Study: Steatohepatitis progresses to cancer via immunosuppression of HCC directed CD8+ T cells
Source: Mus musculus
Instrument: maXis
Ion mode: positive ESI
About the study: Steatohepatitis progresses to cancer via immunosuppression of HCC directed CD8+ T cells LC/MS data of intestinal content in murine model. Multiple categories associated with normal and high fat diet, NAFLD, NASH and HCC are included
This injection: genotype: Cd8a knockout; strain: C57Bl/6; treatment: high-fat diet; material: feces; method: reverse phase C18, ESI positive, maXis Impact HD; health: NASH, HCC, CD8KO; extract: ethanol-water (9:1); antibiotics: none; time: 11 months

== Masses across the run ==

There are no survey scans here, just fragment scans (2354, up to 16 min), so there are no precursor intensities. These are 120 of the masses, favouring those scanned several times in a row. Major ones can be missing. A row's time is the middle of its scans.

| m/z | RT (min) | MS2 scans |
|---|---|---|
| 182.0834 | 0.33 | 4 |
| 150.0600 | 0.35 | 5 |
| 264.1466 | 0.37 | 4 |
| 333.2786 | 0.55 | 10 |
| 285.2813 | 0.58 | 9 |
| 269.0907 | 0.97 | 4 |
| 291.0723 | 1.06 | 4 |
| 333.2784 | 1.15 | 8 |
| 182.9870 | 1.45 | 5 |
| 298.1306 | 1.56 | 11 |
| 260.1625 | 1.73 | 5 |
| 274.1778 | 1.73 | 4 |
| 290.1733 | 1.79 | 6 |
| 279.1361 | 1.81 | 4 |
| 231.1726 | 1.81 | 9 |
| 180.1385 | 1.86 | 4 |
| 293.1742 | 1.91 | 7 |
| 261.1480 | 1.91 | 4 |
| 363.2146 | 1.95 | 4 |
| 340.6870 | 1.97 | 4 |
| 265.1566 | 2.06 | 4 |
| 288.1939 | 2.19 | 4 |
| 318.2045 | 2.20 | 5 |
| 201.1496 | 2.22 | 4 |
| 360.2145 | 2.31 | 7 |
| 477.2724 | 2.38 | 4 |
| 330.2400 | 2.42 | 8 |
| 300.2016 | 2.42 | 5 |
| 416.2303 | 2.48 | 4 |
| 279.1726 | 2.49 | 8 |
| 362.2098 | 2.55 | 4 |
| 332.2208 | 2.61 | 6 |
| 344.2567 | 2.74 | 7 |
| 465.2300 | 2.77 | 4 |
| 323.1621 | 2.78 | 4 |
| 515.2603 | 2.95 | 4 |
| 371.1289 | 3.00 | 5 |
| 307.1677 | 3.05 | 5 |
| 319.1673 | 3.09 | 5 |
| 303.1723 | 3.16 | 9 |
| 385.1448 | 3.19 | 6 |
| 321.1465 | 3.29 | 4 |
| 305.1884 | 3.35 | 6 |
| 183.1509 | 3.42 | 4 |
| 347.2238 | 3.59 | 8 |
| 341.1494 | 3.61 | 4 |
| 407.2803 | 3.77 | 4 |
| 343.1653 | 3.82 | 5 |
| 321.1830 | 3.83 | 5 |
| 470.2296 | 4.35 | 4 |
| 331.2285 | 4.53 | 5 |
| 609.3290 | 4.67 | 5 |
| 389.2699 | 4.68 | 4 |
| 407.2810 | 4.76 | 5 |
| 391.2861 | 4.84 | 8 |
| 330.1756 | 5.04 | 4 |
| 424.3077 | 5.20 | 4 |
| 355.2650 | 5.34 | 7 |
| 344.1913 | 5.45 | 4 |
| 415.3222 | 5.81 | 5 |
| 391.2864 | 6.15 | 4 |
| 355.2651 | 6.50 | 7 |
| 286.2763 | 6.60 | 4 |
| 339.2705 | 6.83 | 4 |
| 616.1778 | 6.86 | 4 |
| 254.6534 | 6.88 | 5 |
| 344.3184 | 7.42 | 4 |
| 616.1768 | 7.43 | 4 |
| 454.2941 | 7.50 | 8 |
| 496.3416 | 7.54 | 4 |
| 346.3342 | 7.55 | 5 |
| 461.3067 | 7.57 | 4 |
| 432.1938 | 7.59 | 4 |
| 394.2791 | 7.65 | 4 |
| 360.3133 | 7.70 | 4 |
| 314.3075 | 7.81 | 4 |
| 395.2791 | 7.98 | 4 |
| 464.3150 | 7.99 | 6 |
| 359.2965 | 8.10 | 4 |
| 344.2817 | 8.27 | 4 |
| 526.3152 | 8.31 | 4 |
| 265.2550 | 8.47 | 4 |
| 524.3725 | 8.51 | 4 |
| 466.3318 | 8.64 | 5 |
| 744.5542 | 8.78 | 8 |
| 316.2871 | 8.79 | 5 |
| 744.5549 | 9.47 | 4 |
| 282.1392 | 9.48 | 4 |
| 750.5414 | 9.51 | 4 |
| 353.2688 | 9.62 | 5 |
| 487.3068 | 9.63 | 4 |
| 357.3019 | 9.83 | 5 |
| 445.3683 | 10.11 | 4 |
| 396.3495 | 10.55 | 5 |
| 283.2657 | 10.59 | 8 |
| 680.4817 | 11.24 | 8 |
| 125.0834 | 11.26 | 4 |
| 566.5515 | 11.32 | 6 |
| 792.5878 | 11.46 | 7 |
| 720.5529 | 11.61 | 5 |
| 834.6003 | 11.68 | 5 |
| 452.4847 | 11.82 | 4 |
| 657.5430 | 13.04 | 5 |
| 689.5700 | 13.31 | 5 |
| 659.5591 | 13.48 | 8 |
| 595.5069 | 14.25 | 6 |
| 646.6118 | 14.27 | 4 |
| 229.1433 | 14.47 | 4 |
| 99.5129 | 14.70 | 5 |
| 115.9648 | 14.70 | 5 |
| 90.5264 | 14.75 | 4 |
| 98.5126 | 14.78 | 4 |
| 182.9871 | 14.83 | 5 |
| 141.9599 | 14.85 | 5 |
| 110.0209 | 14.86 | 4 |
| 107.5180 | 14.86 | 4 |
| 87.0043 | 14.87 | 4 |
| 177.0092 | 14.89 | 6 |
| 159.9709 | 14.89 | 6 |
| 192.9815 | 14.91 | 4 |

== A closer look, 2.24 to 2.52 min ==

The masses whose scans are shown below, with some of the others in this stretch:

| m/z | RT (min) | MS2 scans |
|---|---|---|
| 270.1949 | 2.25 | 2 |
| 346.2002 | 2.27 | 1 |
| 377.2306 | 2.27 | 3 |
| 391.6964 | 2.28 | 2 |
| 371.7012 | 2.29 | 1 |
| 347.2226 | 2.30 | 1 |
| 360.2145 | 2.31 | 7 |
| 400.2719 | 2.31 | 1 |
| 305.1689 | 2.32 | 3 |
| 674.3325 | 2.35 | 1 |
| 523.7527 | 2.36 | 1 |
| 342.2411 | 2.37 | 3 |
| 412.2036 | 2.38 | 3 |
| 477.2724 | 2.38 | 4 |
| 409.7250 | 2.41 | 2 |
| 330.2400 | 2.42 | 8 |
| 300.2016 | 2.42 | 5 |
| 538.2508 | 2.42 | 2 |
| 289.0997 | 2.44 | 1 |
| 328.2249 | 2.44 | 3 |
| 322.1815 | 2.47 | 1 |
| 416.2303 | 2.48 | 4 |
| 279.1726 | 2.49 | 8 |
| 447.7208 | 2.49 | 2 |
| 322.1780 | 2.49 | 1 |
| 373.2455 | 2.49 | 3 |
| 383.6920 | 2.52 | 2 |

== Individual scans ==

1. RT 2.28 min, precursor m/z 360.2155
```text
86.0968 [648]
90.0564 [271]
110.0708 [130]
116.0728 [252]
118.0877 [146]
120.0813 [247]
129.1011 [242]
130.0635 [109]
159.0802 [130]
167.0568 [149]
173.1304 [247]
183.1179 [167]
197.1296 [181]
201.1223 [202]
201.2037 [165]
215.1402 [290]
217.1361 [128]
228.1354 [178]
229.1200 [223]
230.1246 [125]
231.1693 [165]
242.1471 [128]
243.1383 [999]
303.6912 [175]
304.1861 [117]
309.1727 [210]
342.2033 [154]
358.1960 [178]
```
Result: Likely formula C16H29N3O6 ([M+H]+, ion C16H30N3O6+). This scan alone may not settle the call.
Peak formulas, by exact mass:
- 86.0968: C5H12N+
- 90.0564: C3H8NO2+
- 110.0708: C5H8N3+
- 118.0877: C5H12NO2+
- 120.0813: C8H10N+
- 129.1011: C6H13N2O+
- 130.0635: C9H8N+
- 159.0802: C11H11O+
- 183.1179: C14H15+
- 197.1296: C10H17N2O2+
- 201.1223: C9H17N2O3+
- 215.1402: C10H19N2O3+
- 228.1354: C10H18N3O3+
- 231.1693: C11H23N2O3+
- 242.1471: C11H20N3O3+
- 304.1861: C13H26N3O5+ loss of C3H4O
- 342.2033: C16H28N3O5+ loss of H2O

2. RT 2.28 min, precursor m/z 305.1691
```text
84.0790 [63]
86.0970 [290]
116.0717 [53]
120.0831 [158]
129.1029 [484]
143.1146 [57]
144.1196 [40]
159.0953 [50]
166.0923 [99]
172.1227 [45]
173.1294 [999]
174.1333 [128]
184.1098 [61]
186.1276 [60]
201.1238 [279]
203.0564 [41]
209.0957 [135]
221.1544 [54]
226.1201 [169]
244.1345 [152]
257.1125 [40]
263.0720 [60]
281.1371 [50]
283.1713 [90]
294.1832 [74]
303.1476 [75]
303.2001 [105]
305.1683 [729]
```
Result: By mass alone: 116.0717 C5H10NO2+, 86.0970 C5H12N+, 84.0790 C5H10N+. Commonly read as 86.0970 (leucine or isoleucine immonium), though other structures fit.

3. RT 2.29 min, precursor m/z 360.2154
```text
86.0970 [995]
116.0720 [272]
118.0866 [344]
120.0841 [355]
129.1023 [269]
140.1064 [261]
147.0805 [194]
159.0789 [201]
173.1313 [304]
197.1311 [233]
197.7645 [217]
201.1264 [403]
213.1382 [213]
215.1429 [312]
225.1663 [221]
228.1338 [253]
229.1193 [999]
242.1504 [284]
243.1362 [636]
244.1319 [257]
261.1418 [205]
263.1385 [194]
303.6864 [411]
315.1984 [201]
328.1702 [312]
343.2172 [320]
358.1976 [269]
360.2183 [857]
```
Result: By mass alone: 118.0866 C5H12NO2+, 116.0720 C5H10NO2+, 86.0970 C5H12N+. Commonly read as 86.0970 (leucine or isoleucine immonium), though other structures fit.

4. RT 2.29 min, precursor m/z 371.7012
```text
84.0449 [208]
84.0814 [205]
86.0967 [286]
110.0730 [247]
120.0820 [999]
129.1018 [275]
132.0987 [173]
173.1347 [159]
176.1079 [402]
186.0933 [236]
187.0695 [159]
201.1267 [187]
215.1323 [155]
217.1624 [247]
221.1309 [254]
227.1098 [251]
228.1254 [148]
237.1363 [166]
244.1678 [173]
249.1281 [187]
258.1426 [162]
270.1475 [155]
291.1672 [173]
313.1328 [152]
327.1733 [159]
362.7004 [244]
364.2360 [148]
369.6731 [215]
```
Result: By mass alone: 86.0967 C5H12N+, 84.0814 C5H10N+, 84.0449 C4H6NO+. Commonly read as 86.0967 (leucine or isoleucine immonium), 84.0814 (lysine or pipecolate immonium), 84.0449 (glutamate or glutamine fragment), though other structures fit.

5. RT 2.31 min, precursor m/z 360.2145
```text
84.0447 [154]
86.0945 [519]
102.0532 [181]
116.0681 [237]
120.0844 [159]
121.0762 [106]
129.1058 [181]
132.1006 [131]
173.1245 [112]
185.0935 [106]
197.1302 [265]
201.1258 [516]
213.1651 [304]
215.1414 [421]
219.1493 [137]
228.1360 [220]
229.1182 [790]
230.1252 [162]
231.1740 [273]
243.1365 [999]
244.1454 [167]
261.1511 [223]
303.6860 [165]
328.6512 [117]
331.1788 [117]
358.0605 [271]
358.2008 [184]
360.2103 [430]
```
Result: Likely formula C16H29N3O6 ([M+H]+, ion C16H30N3O6+).
Peak formulas, by exact mass:
- 84.0447: C4H6NO+
- 102.0532: C4H8NO2+
- 121.0762: C7H9N2+
- 132.1006: C6H14NO2+
- 185.0935: C8H13N2O3+
- 201.1258: C14H17O+
- 219.1493: C13H19N2O+
- 229.1182: C10H17N2O4+
- 244.1454: C14H18N3O+
- 360.2103: C16H30N3O6+ (precursor)

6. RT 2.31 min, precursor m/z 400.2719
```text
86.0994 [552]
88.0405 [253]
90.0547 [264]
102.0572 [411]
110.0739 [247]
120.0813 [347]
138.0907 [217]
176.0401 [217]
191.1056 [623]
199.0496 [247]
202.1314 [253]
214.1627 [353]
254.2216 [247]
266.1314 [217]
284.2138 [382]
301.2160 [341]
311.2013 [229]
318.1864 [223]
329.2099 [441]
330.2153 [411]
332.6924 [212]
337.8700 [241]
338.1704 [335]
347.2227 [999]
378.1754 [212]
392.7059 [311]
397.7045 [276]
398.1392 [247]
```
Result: By mass alone: 120.0813 C8H10N+, 90.0547 C3H8NO2+, 88.0405 C3H6NO2+. Commonly read as 120.0813 (phenylalanine immonium), though other structures fit.

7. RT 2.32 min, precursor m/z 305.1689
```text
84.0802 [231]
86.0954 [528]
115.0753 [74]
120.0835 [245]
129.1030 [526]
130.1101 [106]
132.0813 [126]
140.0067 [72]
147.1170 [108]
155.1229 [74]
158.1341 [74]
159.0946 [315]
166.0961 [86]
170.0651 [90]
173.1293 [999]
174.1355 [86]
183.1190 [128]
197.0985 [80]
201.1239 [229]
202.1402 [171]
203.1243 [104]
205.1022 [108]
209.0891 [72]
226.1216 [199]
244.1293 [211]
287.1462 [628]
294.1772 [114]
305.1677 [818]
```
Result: Tentative composition C16H22N3O3+. What was isolated is the M+1 isotope of that ion.

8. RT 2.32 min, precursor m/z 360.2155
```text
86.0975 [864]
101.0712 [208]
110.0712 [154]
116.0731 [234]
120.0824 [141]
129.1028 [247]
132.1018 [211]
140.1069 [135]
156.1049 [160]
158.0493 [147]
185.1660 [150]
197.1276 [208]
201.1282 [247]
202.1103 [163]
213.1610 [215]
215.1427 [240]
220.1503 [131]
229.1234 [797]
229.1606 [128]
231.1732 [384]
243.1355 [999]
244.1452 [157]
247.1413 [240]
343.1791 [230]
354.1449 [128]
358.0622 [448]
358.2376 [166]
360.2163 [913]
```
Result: Likely formula C16H29N3O6 ([M+H]+, ion C16H30N3O6+). This scan alone may not settle the call.
Peak formulas, by exact mass:
- 86.0975: C5H12N+
- 101.0712: C4H9N2O+
- 110.0712: C5H8N3+
- 120.0824: C8H10N+
- 129.1028: C6H13N2O+
- 132.1018: C6H14NO2+
- 140.1069: C8H14NO+
- 185.1660: C10H21N2O+
- 197.1276: C10H17N2O2+
- 201.1282: C14H17O+
- 213.1610: C11H21N2O2+
- 215.1427: C15H19O+
- 229.1234: C15H17O2+
- 243.1355: C11H19N2O4+
- 244.1452: C14H18N3O+
- 360.2163: C16H30N3O6+ (precursor)

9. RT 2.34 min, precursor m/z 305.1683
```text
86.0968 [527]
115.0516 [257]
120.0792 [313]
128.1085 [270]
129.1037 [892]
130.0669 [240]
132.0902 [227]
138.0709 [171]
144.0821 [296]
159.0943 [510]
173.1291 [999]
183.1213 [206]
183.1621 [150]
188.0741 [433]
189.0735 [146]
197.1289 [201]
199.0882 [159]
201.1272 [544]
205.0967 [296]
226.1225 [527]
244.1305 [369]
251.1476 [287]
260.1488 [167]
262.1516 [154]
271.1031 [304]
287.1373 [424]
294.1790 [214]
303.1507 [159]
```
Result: Mass differences fit CH3NO to 260.1488. By mass alone: 129.1037 C6H13N2O+, 128.1085 C7H14NO+, 86.0968 C5H12N+. Commonly read as 86.0968 (leucine or isoleucine immonium), though other structures fit.

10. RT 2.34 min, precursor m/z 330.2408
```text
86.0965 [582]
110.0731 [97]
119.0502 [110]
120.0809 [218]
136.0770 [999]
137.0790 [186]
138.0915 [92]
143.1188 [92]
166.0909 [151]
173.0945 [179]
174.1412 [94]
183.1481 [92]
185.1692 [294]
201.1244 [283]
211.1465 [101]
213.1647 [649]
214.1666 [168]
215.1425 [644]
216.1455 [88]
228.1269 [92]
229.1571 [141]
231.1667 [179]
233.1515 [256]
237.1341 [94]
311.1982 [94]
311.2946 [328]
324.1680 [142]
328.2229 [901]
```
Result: Likely formula C16H31N3O4 ([M+H]+, ion C16H32N3O4+).
Peak formulas, by exact mass:
- 86.0965: C5H12N+
- 119.0502: C8H7O+
- 120.0809: C8H10N+
- 136.0770: C8H10NO+
- 138.0915: C8H12NO+
- 143.1188: C7H15N2O+
- 183.1481: C10H19N2O+
- 201.1244: C9H17N2O3+
- 215.1425: C15H19O+

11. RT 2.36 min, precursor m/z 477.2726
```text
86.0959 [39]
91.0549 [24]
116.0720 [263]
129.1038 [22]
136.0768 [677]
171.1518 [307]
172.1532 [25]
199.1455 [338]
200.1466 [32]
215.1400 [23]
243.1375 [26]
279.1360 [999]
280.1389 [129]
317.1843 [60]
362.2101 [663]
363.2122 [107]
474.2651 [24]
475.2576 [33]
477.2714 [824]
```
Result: Likely formula C24H36N4O6 ([M+H]+, ion C24H37N4O6+).
Peak formulas, by exact mass:
- 116.0720: C5H10NO2+
- 136.0768: C8H10NO+
- 199.1455: C10H19N2O2+
- 279.1360: C14H19N2O4+
- 477.2714: C24H37N4O6+ (precursor)

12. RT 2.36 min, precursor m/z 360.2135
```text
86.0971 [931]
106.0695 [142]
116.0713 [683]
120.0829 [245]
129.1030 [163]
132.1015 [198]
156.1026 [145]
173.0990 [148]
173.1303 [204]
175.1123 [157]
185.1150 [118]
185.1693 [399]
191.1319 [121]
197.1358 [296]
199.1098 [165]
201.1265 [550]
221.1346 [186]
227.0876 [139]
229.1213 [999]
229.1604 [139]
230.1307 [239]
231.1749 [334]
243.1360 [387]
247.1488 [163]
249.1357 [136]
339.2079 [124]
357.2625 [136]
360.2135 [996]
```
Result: Likely formula C16H29N3O6 ([M+H]+, ion C16H30N3O6+). This scan alone may not settle the call.
Peak formulas, by exact mass:
- 86.0971: C5H12N+
- 116.0713: C5H10NO2+
- 129.1030: C6H13N2O+
- 132.1015: C6H14NO2+
- 156.1026: C8H14NO2+
- 173.1303: C8H17N2O2+
- 175.1123: C12H15O+
- 201.1265: C14H17O+
- 229.1213: C15H17O2+
- 360.2135: C16H30N3O6+ (precursor)

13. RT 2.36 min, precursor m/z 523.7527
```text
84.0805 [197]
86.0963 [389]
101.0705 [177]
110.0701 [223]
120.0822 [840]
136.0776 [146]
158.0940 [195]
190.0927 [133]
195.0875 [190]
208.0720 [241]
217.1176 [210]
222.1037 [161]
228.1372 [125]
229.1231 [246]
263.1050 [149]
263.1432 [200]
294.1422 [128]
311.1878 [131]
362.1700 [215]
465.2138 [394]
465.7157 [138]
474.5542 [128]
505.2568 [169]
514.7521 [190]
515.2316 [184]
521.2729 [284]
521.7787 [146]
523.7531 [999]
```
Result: By mass alone: 101.0705 C4H9N2O+, 86.0963 C5H12N+, 84.0805 C5H10N+. Commonly read as 86.0963 (leucine or isoleucine immonium), 84.0805 (lysine or pipecolate immonium), though other structures fit.

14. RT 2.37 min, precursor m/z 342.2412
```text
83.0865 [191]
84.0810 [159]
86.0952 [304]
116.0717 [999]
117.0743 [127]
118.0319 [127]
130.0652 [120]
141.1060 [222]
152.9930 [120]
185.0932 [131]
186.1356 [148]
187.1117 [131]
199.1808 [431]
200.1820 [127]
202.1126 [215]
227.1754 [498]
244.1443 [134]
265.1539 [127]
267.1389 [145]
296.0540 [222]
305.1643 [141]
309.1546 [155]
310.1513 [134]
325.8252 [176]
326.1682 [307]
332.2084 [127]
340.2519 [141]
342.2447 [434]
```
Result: Likely formula C17H31N3O4 ([M+H]+, ion C17H32N3O4+). This scan alone may not settle the call.
Ranked candidates for C17H31N3O4 [M+H]+:
- Leu-Ile-Pro, CCC(C)C(NC(=O)C(N)CC(C)C)C(=O)N1CCCC1C(=O)O, p=0.12
- Ile-Ile-Pro, CCC(C)C(N)C(=O)NC(C(=O)N1CCCC1C(=O)O)C(C)CC, p=0.11
- Ile-Leu-Pro, CCC(C)C(N)C(=O)NC(CC(C)C)C(=O)N1CCCC1C(=O)O, p=0.11
- Leu-Leu-Pro, CC(C)CC(N)C(=O)NC(CC(C)C)C(=O)N1CCCC1C(=O)O, p=0.10
- none of these, p=0.56
Peak formulas, by exact mass:
- 83.0865: C6H11+
- 84.0810: C5H10N+
- 86.0952: C5H12N+
- 116.0717: C5H10NO2+
- 130.0652: C9H8N+
- 185.0932: C8H13N2O3+
- 187.1117: C13H15O+
- 199.1808: C11H23N2O+
- 227.1754: C12H23N2O2+
- 244.1443: C14H18N3O+
- 265.1539: C14H21N2O3+

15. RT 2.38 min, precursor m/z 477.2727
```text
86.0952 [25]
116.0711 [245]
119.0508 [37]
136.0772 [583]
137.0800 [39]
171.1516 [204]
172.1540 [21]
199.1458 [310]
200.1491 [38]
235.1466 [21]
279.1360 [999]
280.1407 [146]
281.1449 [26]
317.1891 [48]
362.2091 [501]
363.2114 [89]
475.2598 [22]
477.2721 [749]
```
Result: Likely formula C24H36N4O6 ([M+H]+, ion C24H37N4O6+).
Peak formulas, by exact mass:
- 116.0711: C5H10NO2+
- 136.0772: C8H10NO+
- 279.1360: C14H19N2O4+
- 362.2091: C19H28N3O4+
- 477.2721: C24H37N4O6+ (precursor)

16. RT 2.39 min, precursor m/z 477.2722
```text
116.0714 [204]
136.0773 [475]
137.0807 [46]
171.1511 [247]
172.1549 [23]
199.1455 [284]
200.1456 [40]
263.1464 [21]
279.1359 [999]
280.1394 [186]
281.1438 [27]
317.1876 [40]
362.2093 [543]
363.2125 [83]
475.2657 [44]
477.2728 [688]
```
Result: Likely formula C24H36N4O6 ([M+H]+, ion C24H37N4O6+).
Peak formulas, by exact mass:
- 116.0714: C5H10NO2+
- 136.0773: C8H10NO+
- 199.1455: C10H19N2O2+
- 279.1359: C14H19N2O4+
- 362.2093: C19H28N3O4+

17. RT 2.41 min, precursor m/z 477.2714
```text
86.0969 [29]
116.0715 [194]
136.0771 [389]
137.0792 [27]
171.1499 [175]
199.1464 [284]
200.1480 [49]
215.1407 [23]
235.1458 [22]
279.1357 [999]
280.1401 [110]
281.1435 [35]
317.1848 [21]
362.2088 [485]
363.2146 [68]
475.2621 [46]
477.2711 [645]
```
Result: Likely formula C24H36N4O6 ([M+H]+, ion C24H37N4O6+).
Peak formulas, by exact mass:
- 116.0715: C5H10NO2+
- 136.0771: C8H10NO+
- 171.1499: C9H19N2O+
- 199.1464: C15H19+
- 279.1357: C14H19N2O4+
- 362.2088: C19H28N3O4+
- 477.2711: C24H37N4O6+ (precursor)

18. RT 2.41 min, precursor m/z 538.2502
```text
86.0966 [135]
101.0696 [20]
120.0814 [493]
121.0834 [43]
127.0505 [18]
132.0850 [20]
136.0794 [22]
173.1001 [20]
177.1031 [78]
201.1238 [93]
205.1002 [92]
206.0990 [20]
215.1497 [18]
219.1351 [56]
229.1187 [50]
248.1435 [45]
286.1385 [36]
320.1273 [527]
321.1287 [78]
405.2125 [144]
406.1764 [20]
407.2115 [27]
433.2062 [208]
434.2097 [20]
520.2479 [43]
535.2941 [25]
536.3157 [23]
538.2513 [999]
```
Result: Likely formula C24H35N5O9 ([M+H]+, ion C24H36N5O9+). Likely class: Polypeptides.
Peak formulas, by exact mass:
- 86.0966: C5H12N+
- 120.0814: C8H10N+
- 177.1031: C10H13N2O+
- 201.1238: C9H17N2O3+
- 205.1002: C16H13+
- 219.1351: C9H19N2O4+
- 229.1187: C10H17N2O4+
- 248.1435: C18H18N+
- 320.1273: C15H18N3O5+
- 433.2062: C21H29N4O6+
- 538.2513: C24H36N5O9+ (precursor)

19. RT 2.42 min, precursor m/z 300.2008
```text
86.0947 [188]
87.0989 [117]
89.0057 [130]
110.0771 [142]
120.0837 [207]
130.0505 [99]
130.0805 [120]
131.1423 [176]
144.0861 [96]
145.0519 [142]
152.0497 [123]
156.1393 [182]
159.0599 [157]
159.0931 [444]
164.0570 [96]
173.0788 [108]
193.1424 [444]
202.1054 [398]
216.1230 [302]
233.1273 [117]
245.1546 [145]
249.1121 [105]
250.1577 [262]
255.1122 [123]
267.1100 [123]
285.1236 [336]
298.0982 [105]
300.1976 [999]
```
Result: By mass alone: 131.1423 C8H19O+, 86.0947 C5H12N+. Commonly read as 86.0947 (leucine or isoleucine immonium), though other structures fit.

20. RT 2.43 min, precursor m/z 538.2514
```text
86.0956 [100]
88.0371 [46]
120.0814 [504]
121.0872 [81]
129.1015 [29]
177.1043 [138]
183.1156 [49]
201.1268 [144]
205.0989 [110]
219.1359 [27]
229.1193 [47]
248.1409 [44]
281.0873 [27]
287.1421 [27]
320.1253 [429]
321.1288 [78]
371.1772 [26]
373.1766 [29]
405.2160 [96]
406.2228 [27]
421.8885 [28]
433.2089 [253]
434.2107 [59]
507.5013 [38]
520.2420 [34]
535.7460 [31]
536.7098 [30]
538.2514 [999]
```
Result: Likely formula C24H35N5O9 ([M+H]+, ion C24H36N5O9+). Likely class: Polypeptides.
Peak formulas, by exact mass:
- 86.0956: C5H12N+
- 120.0814: C8H10N+
- 129.1015: C6H13N2O+
- 183.1156: C14H15+
- 201.1268: C14H17O+
- 229.1193: C10H17N2O4+
- 320.1253: C15H18N3O5+
- 373.1766: C20H25N2O5+
- 433.2089: C21H29N4O6+
- 520.2420: C24H34N5O8+ loss of H2O
- 538.2514: C24H36N5O9+ (precursor)

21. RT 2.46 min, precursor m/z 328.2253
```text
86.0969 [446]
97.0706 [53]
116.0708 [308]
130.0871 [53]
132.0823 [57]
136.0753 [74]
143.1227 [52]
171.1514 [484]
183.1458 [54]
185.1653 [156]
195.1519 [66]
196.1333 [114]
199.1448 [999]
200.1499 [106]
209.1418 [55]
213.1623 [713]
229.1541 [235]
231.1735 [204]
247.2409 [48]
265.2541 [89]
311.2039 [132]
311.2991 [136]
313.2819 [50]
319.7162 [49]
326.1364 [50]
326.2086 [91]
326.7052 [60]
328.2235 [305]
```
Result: Likely formula C16H29N3O4 ([M+H]+, ion C16H30N3O4+).
Peak formulas, by exact mass:
- 86.0969: C5H12N+
- 116.0708: C5H10NO2+
- 130.0871: C6H12NO2+
- 132.0823: C9H10N+
- 136.0753: C8H10NO+
- 185.1653: C10H21N2O+
- 196.1333: C11H18NO2+
- 199.1448: C10H19N2O2+
- 229.1541: C11H21N2O3+ loss of C5H9NO
- 328.2235: C16H30N3O4+ (precursor)

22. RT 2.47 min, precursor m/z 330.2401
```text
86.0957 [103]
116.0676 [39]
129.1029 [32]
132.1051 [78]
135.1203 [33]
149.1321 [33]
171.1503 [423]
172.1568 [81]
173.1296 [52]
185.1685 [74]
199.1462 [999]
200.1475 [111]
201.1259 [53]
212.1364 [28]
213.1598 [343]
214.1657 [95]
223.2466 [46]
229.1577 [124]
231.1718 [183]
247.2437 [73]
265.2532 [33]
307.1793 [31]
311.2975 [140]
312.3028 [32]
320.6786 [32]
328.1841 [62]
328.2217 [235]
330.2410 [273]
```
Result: Likely formula C16H31N3O4 ([M+H]+, ion C16H32N3O4+).
Peak formulas, by exact mass:
- 86.0957: C5H12N+
- 171.1503: C9H19N2O+
- 173.1296: C8H17N2O2+
- 199.1462: C15H19+
- 201.1259: C14H17O+
- 213.1598: C11H21N2O2+
- 231.1718: C11H23N2O3+ loss of C5H9NO
- 330.2410: C16H32N3O4+ (precursor)

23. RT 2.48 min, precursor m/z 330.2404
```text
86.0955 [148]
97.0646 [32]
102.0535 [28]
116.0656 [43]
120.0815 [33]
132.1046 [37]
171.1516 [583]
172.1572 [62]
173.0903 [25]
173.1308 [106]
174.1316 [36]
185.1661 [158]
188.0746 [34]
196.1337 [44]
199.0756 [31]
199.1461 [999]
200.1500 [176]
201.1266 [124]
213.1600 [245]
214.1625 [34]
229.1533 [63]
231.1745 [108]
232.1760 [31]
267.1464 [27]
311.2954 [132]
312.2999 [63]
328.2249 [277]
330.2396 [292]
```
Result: Likely formula C16H31N3O4 ([M+H]+, ion C16H32N3O4+).
Peak formulas, by exact mass:
- 86.0955: C5H12N+
- 173.1308: C13H17+
- 185.1661: C10H21N2O+
- 196.1337: C11H18NO2+
- 201.1266: C14H17O+
- 213.1600: C11H21N2O2+
- 229.1533: C11H21N2O3+
- 330.2396: C16H32N3O4+ (precursor)

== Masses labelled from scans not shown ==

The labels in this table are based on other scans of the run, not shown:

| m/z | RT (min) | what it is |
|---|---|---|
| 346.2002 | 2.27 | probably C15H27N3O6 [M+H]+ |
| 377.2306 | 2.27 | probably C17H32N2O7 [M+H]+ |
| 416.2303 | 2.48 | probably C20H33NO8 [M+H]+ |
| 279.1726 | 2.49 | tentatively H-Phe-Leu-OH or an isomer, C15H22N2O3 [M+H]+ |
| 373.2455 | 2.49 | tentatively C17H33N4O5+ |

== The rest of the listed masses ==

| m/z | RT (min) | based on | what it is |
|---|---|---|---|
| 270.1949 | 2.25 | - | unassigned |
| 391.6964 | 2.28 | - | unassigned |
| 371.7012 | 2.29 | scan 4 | unassigned |
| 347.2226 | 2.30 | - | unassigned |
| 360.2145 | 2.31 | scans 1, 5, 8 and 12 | probably C16H29N3O6 [M+H]+ |
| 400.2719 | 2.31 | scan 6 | unassigned |
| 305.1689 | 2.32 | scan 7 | perhaps an isotope peak of C16H22N3O3+ |
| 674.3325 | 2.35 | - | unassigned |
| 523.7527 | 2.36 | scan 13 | unassigned |
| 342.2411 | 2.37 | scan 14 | probably C17H31N3O4 [M+H]+ |
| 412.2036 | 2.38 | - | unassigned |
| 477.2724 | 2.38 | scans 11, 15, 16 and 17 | probably C24H36N4O6 [M+H]+ |
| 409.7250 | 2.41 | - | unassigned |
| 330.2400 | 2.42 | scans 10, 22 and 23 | probably C16H31N3O4 [M+H]+ |
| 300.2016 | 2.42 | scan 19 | unassigned |
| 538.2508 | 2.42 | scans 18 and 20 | probably C24H35N5O9 [M+H]+ |
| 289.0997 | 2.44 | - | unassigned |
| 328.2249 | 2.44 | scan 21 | probably C16H29N3O4 [M+H]+ |
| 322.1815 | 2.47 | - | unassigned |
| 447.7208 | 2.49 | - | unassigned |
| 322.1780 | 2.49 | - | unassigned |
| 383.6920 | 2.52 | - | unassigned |